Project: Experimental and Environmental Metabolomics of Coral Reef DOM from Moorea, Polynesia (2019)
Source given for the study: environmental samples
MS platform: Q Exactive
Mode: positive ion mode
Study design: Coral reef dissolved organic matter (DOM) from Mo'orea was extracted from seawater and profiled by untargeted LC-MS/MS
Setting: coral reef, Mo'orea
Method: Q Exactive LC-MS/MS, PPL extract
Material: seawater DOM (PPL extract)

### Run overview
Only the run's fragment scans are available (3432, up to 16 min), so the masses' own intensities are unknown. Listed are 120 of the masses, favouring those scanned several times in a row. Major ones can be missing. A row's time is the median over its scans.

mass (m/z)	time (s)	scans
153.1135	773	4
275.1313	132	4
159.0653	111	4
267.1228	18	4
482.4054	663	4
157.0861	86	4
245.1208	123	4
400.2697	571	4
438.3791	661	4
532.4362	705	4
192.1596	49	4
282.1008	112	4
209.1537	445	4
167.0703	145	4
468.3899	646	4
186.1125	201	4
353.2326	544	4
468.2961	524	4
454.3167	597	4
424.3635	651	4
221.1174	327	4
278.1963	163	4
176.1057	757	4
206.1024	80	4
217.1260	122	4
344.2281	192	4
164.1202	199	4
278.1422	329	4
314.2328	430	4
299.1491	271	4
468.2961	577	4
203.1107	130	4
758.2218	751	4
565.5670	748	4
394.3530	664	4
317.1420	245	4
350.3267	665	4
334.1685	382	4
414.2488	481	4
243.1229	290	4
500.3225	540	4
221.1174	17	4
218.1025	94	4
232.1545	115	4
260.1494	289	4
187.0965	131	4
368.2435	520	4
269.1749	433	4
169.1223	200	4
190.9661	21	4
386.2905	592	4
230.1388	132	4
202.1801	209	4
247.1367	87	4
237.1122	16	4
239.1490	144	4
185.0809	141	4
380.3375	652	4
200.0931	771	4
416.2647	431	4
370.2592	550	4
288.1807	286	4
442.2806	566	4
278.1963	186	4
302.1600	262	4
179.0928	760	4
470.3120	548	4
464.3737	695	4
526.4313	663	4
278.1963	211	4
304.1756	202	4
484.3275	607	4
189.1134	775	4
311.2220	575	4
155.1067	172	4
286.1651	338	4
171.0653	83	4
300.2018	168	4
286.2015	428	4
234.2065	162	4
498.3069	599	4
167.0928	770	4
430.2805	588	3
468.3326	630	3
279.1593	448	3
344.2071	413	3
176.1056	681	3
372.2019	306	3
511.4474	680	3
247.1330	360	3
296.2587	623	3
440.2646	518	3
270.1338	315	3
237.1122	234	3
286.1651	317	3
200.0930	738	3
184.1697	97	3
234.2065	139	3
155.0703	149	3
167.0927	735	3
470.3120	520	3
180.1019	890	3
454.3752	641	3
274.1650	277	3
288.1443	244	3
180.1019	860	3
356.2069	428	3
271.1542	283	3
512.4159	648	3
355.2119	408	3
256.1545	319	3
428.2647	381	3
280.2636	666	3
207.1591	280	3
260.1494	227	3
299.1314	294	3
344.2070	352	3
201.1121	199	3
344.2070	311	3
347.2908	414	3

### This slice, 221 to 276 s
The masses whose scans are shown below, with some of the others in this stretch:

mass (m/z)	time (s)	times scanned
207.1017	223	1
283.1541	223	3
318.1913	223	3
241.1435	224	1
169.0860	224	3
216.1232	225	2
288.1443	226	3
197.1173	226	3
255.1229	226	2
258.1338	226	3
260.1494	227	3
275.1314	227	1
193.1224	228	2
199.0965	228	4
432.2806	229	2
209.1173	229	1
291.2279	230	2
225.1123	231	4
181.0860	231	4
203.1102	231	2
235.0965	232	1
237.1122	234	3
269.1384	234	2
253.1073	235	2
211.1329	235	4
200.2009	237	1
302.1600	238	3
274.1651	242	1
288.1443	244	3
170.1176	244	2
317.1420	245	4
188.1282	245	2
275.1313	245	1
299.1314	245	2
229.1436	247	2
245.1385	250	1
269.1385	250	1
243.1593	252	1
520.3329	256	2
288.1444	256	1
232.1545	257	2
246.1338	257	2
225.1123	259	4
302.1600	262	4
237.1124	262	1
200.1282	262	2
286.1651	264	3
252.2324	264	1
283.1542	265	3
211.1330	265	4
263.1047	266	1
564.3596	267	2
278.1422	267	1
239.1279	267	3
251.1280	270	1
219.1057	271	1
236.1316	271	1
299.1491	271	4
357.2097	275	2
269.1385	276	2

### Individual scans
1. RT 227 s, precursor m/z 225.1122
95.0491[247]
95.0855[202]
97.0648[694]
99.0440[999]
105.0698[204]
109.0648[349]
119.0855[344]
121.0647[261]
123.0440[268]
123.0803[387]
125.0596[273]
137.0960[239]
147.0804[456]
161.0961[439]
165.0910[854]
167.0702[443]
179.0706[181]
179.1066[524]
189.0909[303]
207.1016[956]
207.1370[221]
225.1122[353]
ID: The ion is C12H17O4+.
Assigned peaks: 225.1122 precursor | 207.1016 C12H15O3+ (H2O lost) | 189.0909 C12H13O2+ (2 H2O lost) | 179.1066 C11H15O2+ (CH2O2 lost) | 179.0706 C10H11O3+ (C2H6O lost) | 167.0702 C9H11O3+ (C3H6O lost) | 161.0961 C11H13O+ (CH2O2 + H2O lost) | 147.0804 C10H11O+ (C2H6O3 lost) | 123.0440 C7H7O2+ (C5H10O2 lost) | 119.0855 C9H11+ (C3H6O4 lost) | 109.0648 C7H9O+ (C5H8O3 lost) | 105.0698 C8H9+ (C4H8O4 lost) | 99.0440 C5H7O2+ (C7H10O2 lost) | 97.0648 C6H9O+ (C6H8O3 lost) | 95.0855 C7H11+ (C5H6O4 lost) | 95.0491 C6H7O+ (C6H10O3 lost)

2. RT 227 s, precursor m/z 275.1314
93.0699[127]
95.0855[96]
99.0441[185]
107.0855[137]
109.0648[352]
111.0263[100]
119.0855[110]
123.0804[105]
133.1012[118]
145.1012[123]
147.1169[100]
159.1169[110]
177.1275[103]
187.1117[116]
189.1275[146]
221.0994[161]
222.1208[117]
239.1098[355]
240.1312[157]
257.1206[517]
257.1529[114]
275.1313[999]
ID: Tentative composition C13H23O4S+.
Assigned peaks: 275.1313 precursor | 257.1206 C13H21O3S+ (H2O lost) | 239.1098 C13H19O2S+ (2 H2O lost) | 221.0994 C13H17OS+ (3 H2O lost) | 189.1275 C13H17O+ | 187.1117 C13H15O+ | 177.1275 C12H17O+ | 159.1169 C12H15+ | 147.1169 C11H15+ | 119.0855 C9H11+ | 111.0263 C6H7S+ (C7H16O4 lost) | 109.0648 C7H9O+ (C6H14O3S lost) | 107.0855 C8H11+ (C5H12O4S lost) | 99.0441 C5H7O2+ (C8H16O2S lost) | 95.0855 C7H11+ (C6H12O4S lost) | 93.0699 C7H9+ (C6H14O4S lost)

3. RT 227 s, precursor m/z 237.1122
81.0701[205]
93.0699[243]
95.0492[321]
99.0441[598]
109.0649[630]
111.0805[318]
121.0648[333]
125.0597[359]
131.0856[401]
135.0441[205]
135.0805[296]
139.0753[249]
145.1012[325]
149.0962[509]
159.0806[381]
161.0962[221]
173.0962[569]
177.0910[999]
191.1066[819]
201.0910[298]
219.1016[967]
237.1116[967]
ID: Level 3: related to the [M+H-H2O]+ ion of artemisinin, CC1CCC2C(C)C(=O)OC3OC4(C)CCC1C32OO4, with -C2H4 (-28.0313 Da). (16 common, 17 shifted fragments) That gives C13H17O4+. The formula is firmer than the structure.
Assigned peaks: 237.1116 precursor | 219.1016 C13H15O3+ (H2O lost) | 201.0910 C13H13O2+ (2 H2O lost) | 191.1066 C12H15O2+ (CH2O2 lost) | 177.0910 C11H13O2+ (C2H4O2 lost) | 173.0962 C12H13O+ (CH2O2 + H2O lost) | 161.0962 C11H13O+ (C2H4O3 lost) | 159.0806 C11H11O+ (C2H6O3 lost) | 131.0856 C10H11+ (C3H6O4 lost) | 109.0649 C7H9O+ (C6H8O3 lost) | 99.0441 C5H7O2+ (C8H10O2 lost) | 95.0492 C6H7O+ (C7H10O3 lost) | 93.0699 C7H9+ (C6H8O4 lost) | 81.0701 C6H9+ (C7H8O4 lost)

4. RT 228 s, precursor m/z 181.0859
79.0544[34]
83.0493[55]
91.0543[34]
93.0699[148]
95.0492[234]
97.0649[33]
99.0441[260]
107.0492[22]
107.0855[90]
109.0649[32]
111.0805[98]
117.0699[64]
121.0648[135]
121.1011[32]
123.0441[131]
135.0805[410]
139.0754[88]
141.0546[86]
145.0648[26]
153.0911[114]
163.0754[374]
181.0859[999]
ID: The ion is C10H13O3+.
Assigned peaks: 181.0859 precursor | 163.0754 C10H11O2+ (H2O lost) | 145.0648 C10H9O+ (2 H2O lost) | 141.0546 C7H9O3+ (C3H4 lost) | 123.0441 C7H7O2+ (C3H6O lost) | 117.0699 C9H9+ (CH2O2 + H2O lost) | 111.0805 C7H11O+ (C3H2O2 lost) | 109.0649 C7H9O+ (C3H4O2 lost) | 107.0855 C8H11+ (C2H2O3 lost) | 107.0492 C7H7O+ (C3H6O2 lost) | 99.0441 C5H7O2+ (C5H6O lost) | 97.0649 C6H9O+ (C4H4O2 lost) | 95.0492 C6H7O+ (C4H6O2 lost) | 93.0699 C7H9+ (C3H4O3 lost) | 91.0543 C7H7+ (C3H6O3 lost) | 83.0493 C5H7O+ (C5H6O2 lost) | 79.0544 C6H7+ (C4H6O3 lost)

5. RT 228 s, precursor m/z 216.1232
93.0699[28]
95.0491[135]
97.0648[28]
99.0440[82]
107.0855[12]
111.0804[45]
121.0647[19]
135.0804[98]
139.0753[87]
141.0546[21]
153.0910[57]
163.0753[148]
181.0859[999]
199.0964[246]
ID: Likely formula C10H14O4 ([M+NH4]+, ion C10H18NO4+).
Assigned peaks: 199.0964 C10H15O4+ (NH3 lost) | 181.0859 C10H13O3+ (H2O + NH3 lost) | 163.0753 C10H11O2+ (2 H2O + NH3 lost) | 111.0804 C7H11O+ (C3H7NO3 lost) | 99.0440 C5H7O2+ (C5H11NO2 lost) | 95.0491 C6H7O+ (C4H11NO3 lost)

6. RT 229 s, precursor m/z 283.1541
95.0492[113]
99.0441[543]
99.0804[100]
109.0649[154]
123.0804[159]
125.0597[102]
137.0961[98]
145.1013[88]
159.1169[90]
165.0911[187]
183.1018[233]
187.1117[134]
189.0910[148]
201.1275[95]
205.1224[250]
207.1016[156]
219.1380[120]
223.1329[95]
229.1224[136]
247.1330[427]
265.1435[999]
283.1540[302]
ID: The ion is C15H23O5+.
Assigned peaks: 283.1540 precursor | 265.1435 C15H21O4+ (H2O lost) | 247.1330 C15H19O3+ (2 H2O lost) | 229.1224 C15H17O2+ (3 H2O lost) | 223.1329 C13H19O3+ (C2H4O2 lost) | 219.1380 C14H19O2+ (CH2O2 + H2O lost) | 207.1016 C12H15O3+ (C3H8O2 lost) | 205.1224 C13H17O2+ (C2H6O3 lost) | 201.1275 C14H17O+ | 189.0910 C12H13O2+ | 187.1117 C13H15O+ | 183.1018 C10H15O3+ (C5H8O2 lost) | 159.1169 C12H15+ (C3H8O5 lost) | 109.0649 C7H9O+ (C8H14O4 lost) | 99.0804 C6H11O+ (C9H12O4 lost) | 99.0441 C5H7O2+ (C10H16O3 lost) | 95.0492 C6H7O+ (C9H16O4 lost)

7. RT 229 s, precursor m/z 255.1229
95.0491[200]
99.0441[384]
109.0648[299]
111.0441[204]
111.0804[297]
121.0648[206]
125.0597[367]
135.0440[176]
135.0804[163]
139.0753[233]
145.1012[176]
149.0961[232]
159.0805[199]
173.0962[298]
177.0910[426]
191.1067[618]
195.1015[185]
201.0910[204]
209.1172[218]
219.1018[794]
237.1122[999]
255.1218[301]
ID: The ion is C13H19O5+.
Assigned peaks: 255.1218 precursor | 237.1122 C13H17O4+ (H2O lost) | 219.1018 C13H15O3+ (2 H2O lost) | 209.1172 C12H17O3+ (CH2O2 lost) | 201.0910 C13H13O2+ (3 H2O lost) | 195.1015 C11H15O3+ (C2H4O2 lost) | 191.1067 C12H15O2+ (CH2O2 + H2O lost) | 177.0910 C11H13O2+ (C2H6O3 lost) | 173.0962 C12H13O+ | 159.0805 C11H11O+ | 135.0440 C8H7O2+ (C5H12O3 lost) | 111.0804 C7H11O+ (C6H8O4 lost) | 111.0441 C6H7O2+ (C7H12O3 lost) | 109.0648 C7H9O+ (C6H10O4 lost) | 99.0441 C5H7O2+ (C8H12O3 lost) | 95.0491 C6H7O+ (C7H12O4 lost)

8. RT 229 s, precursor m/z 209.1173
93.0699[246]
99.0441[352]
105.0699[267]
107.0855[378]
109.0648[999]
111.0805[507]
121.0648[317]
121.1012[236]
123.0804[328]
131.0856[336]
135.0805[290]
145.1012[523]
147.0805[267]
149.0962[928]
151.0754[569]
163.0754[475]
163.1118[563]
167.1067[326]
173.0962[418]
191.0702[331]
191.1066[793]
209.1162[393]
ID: The ion is C12H17O3+.
Assigned peaks: 209.1162 precursor | 191.1066 C12H15O2+ (H2O lost) | 173.0962 C12H13O+ (2 H2O lost) | 163.1118 C11H15O+ (CH2O2 lost) | 163.0754 C10H11O2+ (C2H6O lost) | 151.0754 C9H11O2+ (C3H6O lost) | 147.0805 C10H11O+ (C2H6O2 lost) | 131.0856 C10H11+ (C2H6O3 lost) | 111.0805 C7H11O+ (C5H6O2 lost) | 109.0648 C7H9O+ (C5H8O2 lost) | 107.0855 C8H11+ (C4H6O3 lost) | 105.0699 C8H9+ (C4H8O3 lost) | 99.0441 C5H7O2+ (C7H10O lost) | 93.0699 C7H9+ (C5H8O3 lost)

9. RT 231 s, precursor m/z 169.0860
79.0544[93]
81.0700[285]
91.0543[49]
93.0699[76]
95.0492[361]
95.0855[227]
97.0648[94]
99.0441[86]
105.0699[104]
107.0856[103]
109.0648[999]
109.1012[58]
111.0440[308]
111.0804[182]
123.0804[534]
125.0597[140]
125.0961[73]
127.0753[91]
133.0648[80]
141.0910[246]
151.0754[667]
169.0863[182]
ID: The ion is C9H13O3+.
Assigned peaks: 169.0863 precursor | 151.0754 C9H11O2+ (H2O lost) | 141.0910 C8H13O2+ (CO lost) | 133.0648 C9H9O+ (2 H2O lost) | 111.0804 C7H11O+ (C2H2O2 lost) | 111.0440 C6H7O2+ (C3H6O lost) | 109.0648 C7H9O+ (C2H4O2 lost) | 107.0856 C8H11+ (CH2O3 lost) | 105.0699 C8H9+ (CH2O2 + H2O lost) | 99.0441 C5H7O2+ (C4H6O lost) | 97.0648 C6H9O+ (C3H4O2 lost) | 95.0855 C7H11+ (C2H2O3 lost) | 95.0492 C6H7O+ (C3H6O2 lost) | 93.0699 C7H9+ (C2H4O3 lost) | 91.0543 C7H7+ (C2H6O3 lost) | 81.0700 C6H9+ (C3H4O3 lost) | 79.0544 C6H7+ (C3H6O3 lost)

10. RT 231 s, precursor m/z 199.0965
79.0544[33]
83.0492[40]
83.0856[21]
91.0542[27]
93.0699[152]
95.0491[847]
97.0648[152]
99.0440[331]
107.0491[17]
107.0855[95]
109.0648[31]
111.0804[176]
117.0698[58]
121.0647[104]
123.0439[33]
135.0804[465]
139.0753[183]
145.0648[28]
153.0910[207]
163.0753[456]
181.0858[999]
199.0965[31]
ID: The ion is C10H15O4+.
Assigned peaks: 199.0965 precursor | 181.0858 C10H13O3+ (H2O lost) | 163.0753 C10H11O2+ (2 H2O lost) | 117.0698 C9H9+ | 111.0804 C7H11O+ (C3H4O3 lost) | 107.0855 C8H11+ (C2H4O4 lost) | 99.0440 C5H7O2+ (C5H8O2 lost) | 97.0648 C6H9O+ (C4H6O3 lost) | 95.0491 C6H7O+ (C4H8O3 lost) | 93.0699 C7H9+ (C3H6O4 lost) | 83.0492 C5H7O+ (C5H8O3 lost)

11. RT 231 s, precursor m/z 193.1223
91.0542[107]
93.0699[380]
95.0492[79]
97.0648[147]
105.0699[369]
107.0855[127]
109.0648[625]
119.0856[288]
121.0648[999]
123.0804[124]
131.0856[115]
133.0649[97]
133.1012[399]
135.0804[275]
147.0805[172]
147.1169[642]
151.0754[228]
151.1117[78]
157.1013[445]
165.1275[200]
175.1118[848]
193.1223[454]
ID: The ion is C12H17O2+.
Assigned peaks: 193.1223 precursor | 175.1118 C12H15O+ (H2O lost) | 165.1275 C11H17O+ (CO lost) | 157.1013 C12H13+ (2 H2O lost) | 151.1117 C10H15O+ (C2H2O lost) | 151.0754 C9H11O2+ (C3H6 lost) | 147.1169 C11H15+ (CH2O2 lost) | 147.0805 C10H11O+ (C2H6O lost) | 133.0649 C9H9O+ (C3H8O lost) | 131.0856 C10H11+ (C2H6O2 lost) | 119.0856 C9H11+ (C3H6O2 lost) | 109.0648 C7H9O+ (C5H8O lost) | 107.0855 C8H11+ (C4H6O2 lost) | 105.0699 C8H9+ (C4H8O2 lost) | 97.0648 C6H9O+ (C6H8O lost) | 95.0492 C6H7O+ (C6H10O lost) | 93.0699 C7H9+ (C5H8O2 lost) | 91.0542 C7H7+ (C5H10O2 lost)

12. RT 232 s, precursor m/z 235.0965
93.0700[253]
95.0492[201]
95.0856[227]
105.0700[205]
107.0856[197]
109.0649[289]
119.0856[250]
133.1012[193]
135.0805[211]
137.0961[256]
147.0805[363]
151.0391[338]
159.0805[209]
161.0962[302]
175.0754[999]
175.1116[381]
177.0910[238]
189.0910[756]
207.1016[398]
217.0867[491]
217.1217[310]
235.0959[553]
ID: The ion is C13H15O4+.
Assigned peaks: 235.0959 precursor | 217.0867 C13H13O3+ (H2O lost) | 207.1016 C12H15O3+ (CO lost) | 189.0910 C12H13O2+ (CH2O2 lost) | 177.0910 C11H13O2+ (C2H2O2 lost) | 175.0754 C11H11O2+ (C2H4O2 lost) | 161.0962 C11H13O+ (C2H2O3 lost) | 159.0805 C11H11O+ (C2H4O3 lost) | 151.0391 C8H7O3+ (C5H8O lost) | 147.0805 C10H11O+ (C3H4O3 lost) | 119.0856 C9H11+ (C4H4O4 lost) | 109.0649 C7H9O+ (C6H6O3 lost) | 107.0856 C8H11+ (C5H4O4 lost) | 105.0700 C8H9+ (C5H6O4 lost) | 95.0856 C7H11+ (C6H4O4 lost) | 95.0492 C6H7O+ (C7H8O3 lost) | 93.0700 C7H9+ (C6H6O4 lost)

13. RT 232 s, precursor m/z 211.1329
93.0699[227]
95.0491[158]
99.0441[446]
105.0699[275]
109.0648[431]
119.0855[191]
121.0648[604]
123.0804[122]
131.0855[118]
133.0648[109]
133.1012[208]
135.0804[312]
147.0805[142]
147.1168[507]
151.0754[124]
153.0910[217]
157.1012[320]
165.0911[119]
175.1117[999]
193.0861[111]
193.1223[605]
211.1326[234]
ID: The ion is C12H19O3+.
Assigned peaks: 211.1326 precursor | 193.1223 C12H17O2+ (H2O lost) | 175.1117 C12H15O+ (2 H2O lost) | 157.1012 C12H13+ (3 H2O lost) | 151.0754 C9H11O2+ (C3H8O lost) | 147.1168 C11H15+ (CH2O2 + H2O lost) | 147.0805 C10H11O+ | 133.0648 C9H9O+ | 131.0855 C10H11+ | 119.0855 C9H11+ (C3H8O3 lost) | 109.0648 C7H9O+ (C5H10O2 lost) | 105.0699 C8H9+ (C4H10O3 lost) | 99.0441 C5H7O2+ (C7H12O lost) | 95.0491 C6H7O+ (C6H12O2 lost) | 93.0699 C7H9+ (C5H10O3 lost)

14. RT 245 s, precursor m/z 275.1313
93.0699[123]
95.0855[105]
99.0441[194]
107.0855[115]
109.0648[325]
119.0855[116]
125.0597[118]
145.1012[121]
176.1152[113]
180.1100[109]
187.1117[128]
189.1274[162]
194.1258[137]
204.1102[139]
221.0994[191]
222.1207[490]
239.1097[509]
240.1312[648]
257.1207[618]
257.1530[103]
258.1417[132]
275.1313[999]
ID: Tentative composition C13H23O4S+.
Assigned peaks: 275.1313 precursor | 257.1207 C13H21O3S+ (H2O lost) | 239.1097 C13H19O2S+ (2 H2O lost) | 221.0994 C13H17OS+ (3 H2O lost) | 189.1274 C13H17O+ | 187.1117 C13H15O+ | 119.0855 C9H11+ | 109.0648 C7H9O+ (C6H14O3S lost) | 107.0855 C8H11+ (C5H12O4S lost) | 99.0441 C5H7O2+ (C8H16O2S lost) | 95.0855 C7H11+ (C6H12O4S lost) | 93.0699 C7H9+ (C6H14O4S lost)

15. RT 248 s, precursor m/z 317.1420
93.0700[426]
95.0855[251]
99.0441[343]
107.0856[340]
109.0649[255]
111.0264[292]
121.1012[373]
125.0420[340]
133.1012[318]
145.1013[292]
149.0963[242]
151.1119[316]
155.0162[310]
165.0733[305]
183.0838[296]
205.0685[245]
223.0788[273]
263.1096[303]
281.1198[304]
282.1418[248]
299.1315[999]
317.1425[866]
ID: The ion is best explained as C15H25O5S+.
Assigned peaks: 317.1425 precursor | 299.1315 C15H23O4S+ (H2O lost) | 263.1096 C15H19O2S+ (3 H2O lost) | 223.0788 C12H15O2S+ | 205.0685 C12H13OS+ | 183.0838 C10H15OS+ (C5H10O4 lost) | 165.0733 C10H13S+ (C5H12O5 lost) | 155.0162 C7H7O2S+ (C8H18O3 lost) | 151.1119 C10H15O+ (C5H10O4S lost) | 125.0420 C7H9S+ (C8H16O5 lost) | 111.0264 C6H7S+ | 109.0649 C7H9O+ | 107.0856 C8H11+ | 99.0441 C5H7O2+ | 95.0855 C7H11+ | 93.0700 C7H9+

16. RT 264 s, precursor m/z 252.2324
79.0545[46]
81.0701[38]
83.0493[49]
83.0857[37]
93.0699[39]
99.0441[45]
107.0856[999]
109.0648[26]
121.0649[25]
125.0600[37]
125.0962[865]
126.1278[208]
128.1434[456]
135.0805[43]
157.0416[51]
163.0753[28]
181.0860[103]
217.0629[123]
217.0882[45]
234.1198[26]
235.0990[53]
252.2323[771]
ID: Likely formula C16H29NO ([M+H]+, ion C16H30NO+).
Assigned peaks: 252.2323 precursor | 128.1434 C8H18N+ (C8H12O lost) | 126.1278 C8H16N+ (C8H14O lost) | 107.0856 C8H11+ (C8H19NO lost) | 83.0493 C5H7O+ (C11H23N lost) | 79.0545 C6H7+ (C10H23NO lost)

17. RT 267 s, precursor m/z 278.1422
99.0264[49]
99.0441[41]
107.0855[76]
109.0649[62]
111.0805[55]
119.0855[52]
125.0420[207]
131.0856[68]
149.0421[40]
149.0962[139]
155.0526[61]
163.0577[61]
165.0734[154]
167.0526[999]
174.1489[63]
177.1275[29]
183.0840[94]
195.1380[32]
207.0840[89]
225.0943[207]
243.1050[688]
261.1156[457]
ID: The ion is C12H24NO4S+.
Assigned peaks: 261.1156 C12H21O4S+ (NH3 lost) | 243.1050 C12H19O3S+ (H2O + NH3 lost) | 225.0943 C12H17O2S+ (2 H2O + NH3 lost) | 207.0840 C12H15OS+ | 183.0840 C10H15OS+ | 174.1489 C9H20NO2+ (C3H4O2S lost) | 167.0526 C9H11OS+ | 165.0734 C10H13S+ | 163.0577 C10H11S+ | 149.0421 C9H9S+ | 131.0856 C10H11+ | 125.0420 C7H9S+ | 119.0855 C9H11+ | 111.0805 C7H11O+ (C5H13NO3S lost) | 109.0649 C7H9O+ | 107.0855 C8H11+ | 99.0441 C5H7O2+ (C7H17NO2S lost) | 99.0264 C5H7S+ (C7H17NO4 lost)

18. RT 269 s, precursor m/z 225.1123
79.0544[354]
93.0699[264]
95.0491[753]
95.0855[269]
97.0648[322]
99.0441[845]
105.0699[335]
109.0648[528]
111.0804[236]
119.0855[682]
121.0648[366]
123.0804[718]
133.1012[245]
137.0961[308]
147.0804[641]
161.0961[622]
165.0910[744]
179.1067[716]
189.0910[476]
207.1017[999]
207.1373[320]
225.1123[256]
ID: The ion is C12H17O4+.
Assigned peaks: 225.1123 precursor | 207.1017 C12H15O3+ (H2O lost) | 189.0910 C12H13O2+ (2 H2O lost) | 179.1067 C11H15O2+ (CH2O2 lost) | 161.0961 C11H13O+ (CH2O2 + H2O lost) | 147.0804 C10H11O+ (C2H6O3 lost) | 119.0855 C9H11+ (C3H6O4 lost) | 111.0804 C7H11O+ (C5H6O3 lost) | 109.0648 C7H9O+ (C5H8O3 lost) | 105.0699 C8H9+ (C4H8O4 lost) | 99.0441 C5H7O2+ (C7H10O2 lost) | 97.0648 C6H9O+ (C6H8O3 lost) | 95.0855 C7H11+ (C5H6O4 lost) | 95.0491 C6H7O+ (C6H10O3 lost) | 93.0699 C7H9+ (C5H8O4 lost) | 79.0544 C6H7+ (C6H10O4 lost)

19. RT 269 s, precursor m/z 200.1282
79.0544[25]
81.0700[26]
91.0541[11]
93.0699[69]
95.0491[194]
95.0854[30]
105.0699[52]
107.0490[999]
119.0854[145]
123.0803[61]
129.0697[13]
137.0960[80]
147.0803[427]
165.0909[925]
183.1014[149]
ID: The ion is C10H18NO3+.
Assigned peaks: 183.1014 C10H15O3+ (NH3 lost) | 147.0803 C10H11O+ (2 H2O + NH3 lost) | 119.0854 C9H11+ | 107.0490 C7H7O+ | 105.0699 C8H9+ | 95.0491 C6H7O+ (C4H11NO2 lost) | 93.0699 C7H9+ (C3H9NO3 lost)

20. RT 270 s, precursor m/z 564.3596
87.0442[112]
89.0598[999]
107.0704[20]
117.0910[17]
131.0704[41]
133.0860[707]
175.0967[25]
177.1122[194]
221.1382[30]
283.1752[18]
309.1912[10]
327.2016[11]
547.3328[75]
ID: [M+NH4]+, C24H50O13, OCCOCCOCCOCCOCCOCCOCCOCCOCCOCCOCCOCCO, dodecaethylene glycol [level 2]. Belongs to Organooxygen compounds.
Assigned peaks: 547.3328 C24H51O13+ (NH3 lost) | 309.1912 C14H29O7+ | 221.1382 C10H21O5+ | 177.1122 C8H17O4+ | 175.0967 C8H15O4+ | 131.0704 C6H11O3+ | 117.0910 C6H13O2+ | 89.0598 C4H9O2+ | 87.0442 C4H7O2+

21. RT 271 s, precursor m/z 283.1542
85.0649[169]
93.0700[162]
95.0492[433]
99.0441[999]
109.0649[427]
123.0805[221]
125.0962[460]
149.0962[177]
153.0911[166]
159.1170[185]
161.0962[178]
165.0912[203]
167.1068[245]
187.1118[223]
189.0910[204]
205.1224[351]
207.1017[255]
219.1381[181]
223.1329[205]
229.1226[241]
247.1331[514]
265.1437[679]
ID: The ion is C15H23O5+.
Assigned peaks: 265.1437 C15H21O4+ (H2O lost) | 247.1331 C15H19O3+ (2 H2O lost) | 229.1226 C15H17O2+ (3 H2O lost) | 223.1329 C13H19O3+ (C2H4O2 lost) | 219.1381 C14H19O2+ (CH2O2 + H2O lost) | 207.1017 C12H15O3+ (C3H8O2 lost) | 205.1224 C13H17O2+ (C2H6O3 lost) | 189.0910 C12H13O2+ | 187.1118 C13H15O+ | 161.0962 C11H13O+ (C4H10O4 lost) | 159.1170 C12H15+ (C3H8O5 lost) | 109.0649 C7H9O+ (C8H14O4 lost) | 99.0441 C5H7O2+ (C10H16O3 lost) | 95.0492 C6H7O+ (C9H16O4 lost) | 93.0700 C7H9+ (C8H14O5 lost) | 85.0649 C5H9O+ (C10H14O4 lost)

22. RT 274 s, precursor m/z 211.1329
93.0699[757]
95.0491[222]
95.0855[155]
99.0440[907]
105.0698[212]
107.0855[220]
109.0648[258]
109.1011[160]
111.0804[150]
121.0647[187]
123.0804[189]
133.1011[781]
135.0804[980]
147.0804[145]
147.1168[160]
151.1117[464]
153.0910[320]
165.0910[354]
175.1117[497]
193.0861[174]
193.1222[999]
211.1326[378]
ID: The ion is C12H19O3+.
Assigned peaks: 211.1326 precursor | 193.1222 C12H17O2+ (H2O lost) | 175.1117 C12H15O+ (2 H2O lost) | 151.1117 C10H15O+ (C2H4O2 lost) | 147.1168 C11H15+ (CH2O2 + H2O lost) | 147.0804 C10H11O+ | 111.0804 C7H11O+ (C5H8O2 lost) | 109.1011 C8H13+ (C4H6O3 lost) | 109.0648 C7H9O+ (C5H10O2 lost) | 107.0855 C8H11+ (C4H8O3 lost) | 105.0698 C8H9+ (C4H10O3 lost) | 99.0440 C5H7O2+ (C7H12O lost) | 95.0855 C7H11+ (C5H8O3 lost) | 95.0491 C6H7O+ (C6H12O2 lost) | 93.0699 C7H9+ (C5H10O3 lost)

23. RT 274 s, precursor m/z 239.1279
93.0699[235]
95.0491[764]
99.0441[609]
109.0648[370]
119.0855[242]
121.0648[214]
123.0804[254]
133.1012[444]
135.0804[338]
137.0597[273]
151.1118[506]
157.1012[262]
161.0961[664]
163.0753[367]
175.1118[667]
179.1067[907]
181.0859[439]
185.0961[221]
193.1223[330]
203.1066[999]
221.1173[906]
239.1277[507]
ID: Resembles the [M+H-H2O]+ spectrum of artemisinin (CC1CCC2C(C)C(=O)OC3OC4(C)CCC1C32OO4, m/z 265.1434); the precursor differs by -C2H2. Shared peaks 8, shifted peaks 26. That gives C13H19O4+. Treat the relationship as a lead only.
Assigned peaks: 239.1277 precursor | 221.1173 C13H17O3+ (H2O lost) | 203.1066 C13H15O2+ (2 H2O lost) | 193.1223 C12H17O2+ (CH2O2 lost) | 185.0961 C13H13O+ (3 H2O lost) | 181.0859 C10H13O3+ (C3H6O lost) | 179.1067 C11H15O2+ (C2H4O2 lost) | 175.1118 C12H15O+ (CH2O2 + H2O lost) | 163.0753 C10H11O2+ (C3H8O2 lost) | 161.0961 C11H13O+ (C2H6O3 lost) | 157.1012 C12H13+ | 151.1118 C10H15O+ (C3H4O3 lost) | 119.0855 C9H11+ (C4H8O4 lost) | 109.0648 C7H9O+ (C6H10O3 lost) | 99.0441 C5H7O2+ (C8H12O2 lost) | 95.0491 C6H7O+ (C7H12O3 lost) | 93.0699 C7H9+ (C6H10O4 lost)

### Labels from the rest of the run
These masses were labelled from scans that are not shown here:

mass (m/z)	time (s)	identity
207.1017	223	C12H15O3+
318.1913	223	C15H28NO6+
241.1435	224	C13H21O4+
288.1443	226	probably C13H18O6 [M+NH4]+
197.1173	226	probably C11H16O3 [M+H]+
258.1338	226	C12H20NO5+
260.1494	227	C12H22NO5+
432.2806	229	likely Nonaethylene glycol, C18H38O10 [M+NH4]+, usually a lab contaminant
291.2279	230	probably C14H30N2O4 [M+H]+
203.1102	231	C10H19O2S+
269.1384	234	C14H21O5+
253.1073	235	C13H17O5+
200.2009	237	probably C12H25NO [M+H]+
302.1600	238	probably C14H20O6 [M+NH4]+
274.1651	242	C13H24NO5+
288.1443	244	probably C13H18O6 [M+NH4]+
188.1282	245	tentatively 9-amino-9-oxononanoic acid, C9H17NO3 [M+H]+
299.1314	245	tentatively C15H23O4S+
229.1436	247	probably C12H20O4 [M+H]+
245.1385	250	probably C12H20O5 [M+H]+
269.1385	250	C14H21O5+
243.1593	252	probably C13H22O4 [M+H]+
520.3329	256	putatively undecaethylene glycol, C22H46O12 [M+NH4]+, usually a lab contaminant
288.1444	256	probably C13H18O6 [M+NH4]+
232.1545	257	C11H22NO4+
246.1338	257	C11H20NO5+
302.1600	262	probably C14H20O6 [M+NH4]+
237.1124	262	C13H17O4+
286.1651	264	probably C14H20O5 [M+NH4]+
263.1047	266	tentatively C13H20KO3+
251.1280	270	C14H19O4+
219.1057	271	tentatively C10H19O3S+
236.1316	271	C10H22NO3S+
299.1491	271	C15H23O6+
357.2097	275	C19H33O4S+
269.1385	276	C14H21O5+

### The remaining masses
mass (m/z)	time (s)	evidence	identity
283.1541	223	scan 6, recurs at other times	C15H23O5+ (perhaps background, or a peak's tail)
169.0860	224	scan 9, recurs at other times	C9H13O3+ (perhaps background, or a peak's tail)
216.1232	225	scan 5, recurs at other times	probably C10H14O4 [M+NH4]+ (perhaps background, or a peak's tail)
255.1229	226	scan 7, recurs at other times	C13H19O5+ (perhaps background, or a peak's tail)
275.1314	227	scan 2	tentatively C13H23O4S+
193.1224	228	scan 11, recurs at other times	C12H17O2+ (perhaps background, or a peak's tail)
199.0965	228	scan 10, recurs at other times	C10H15O4+ (perhaps background, or a peak's tail)
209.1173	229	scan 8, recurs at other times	C12H17O3+ (perhaps background, or a peak's tail)
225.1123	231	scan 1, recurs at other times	C12H17O4+ (perhaps background, or a peak's tail)
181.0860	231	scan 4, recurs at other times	C10H13O3+ (perhaps background, or a peak's tail)
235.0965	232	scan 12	C13H15O4+
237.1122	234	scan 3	C13H17O4+
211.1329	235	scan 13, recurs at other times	C12H19O3+ (perhaps background, or a peak's tail)
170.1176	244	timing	probably [M+H-H2O]+ of the molecule that gives 188.1282 (tentatively 9-amino-9-oxononanoic acid)
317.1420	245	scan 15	C15H25O5S+
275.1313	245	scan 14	tentatively C13H23O4S+
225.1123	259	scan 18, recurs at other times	C12H17O4+ (perhaps background, or a peak's tail)
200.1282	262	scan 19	C10H18NO3+
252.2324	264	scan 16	probably C16H29NO [M+H]+
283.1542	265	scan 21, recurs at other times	C15H23O5+ (perhaps background, or a peak's tail)
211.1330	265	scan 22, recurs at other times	C12H19O3+ (perhaps background, or a peak's tail)
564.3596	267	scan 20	putatively dodecaethylene glycol, C24H50O13 [M+NH4]+, usually a lab contaminant
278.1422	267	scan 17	C12H24NO4S+
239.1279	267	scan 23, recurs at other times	C13H19O4+ (perhaps background, or a peak's tail)

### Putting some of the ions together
- At 245 s, 2 masses probably come from one molecule, tentatively 9-amino-9-oxononanoic acid (C9H17NO3): 188.1282 [M+H]+ and 170.1176 [M+H-H2O]+.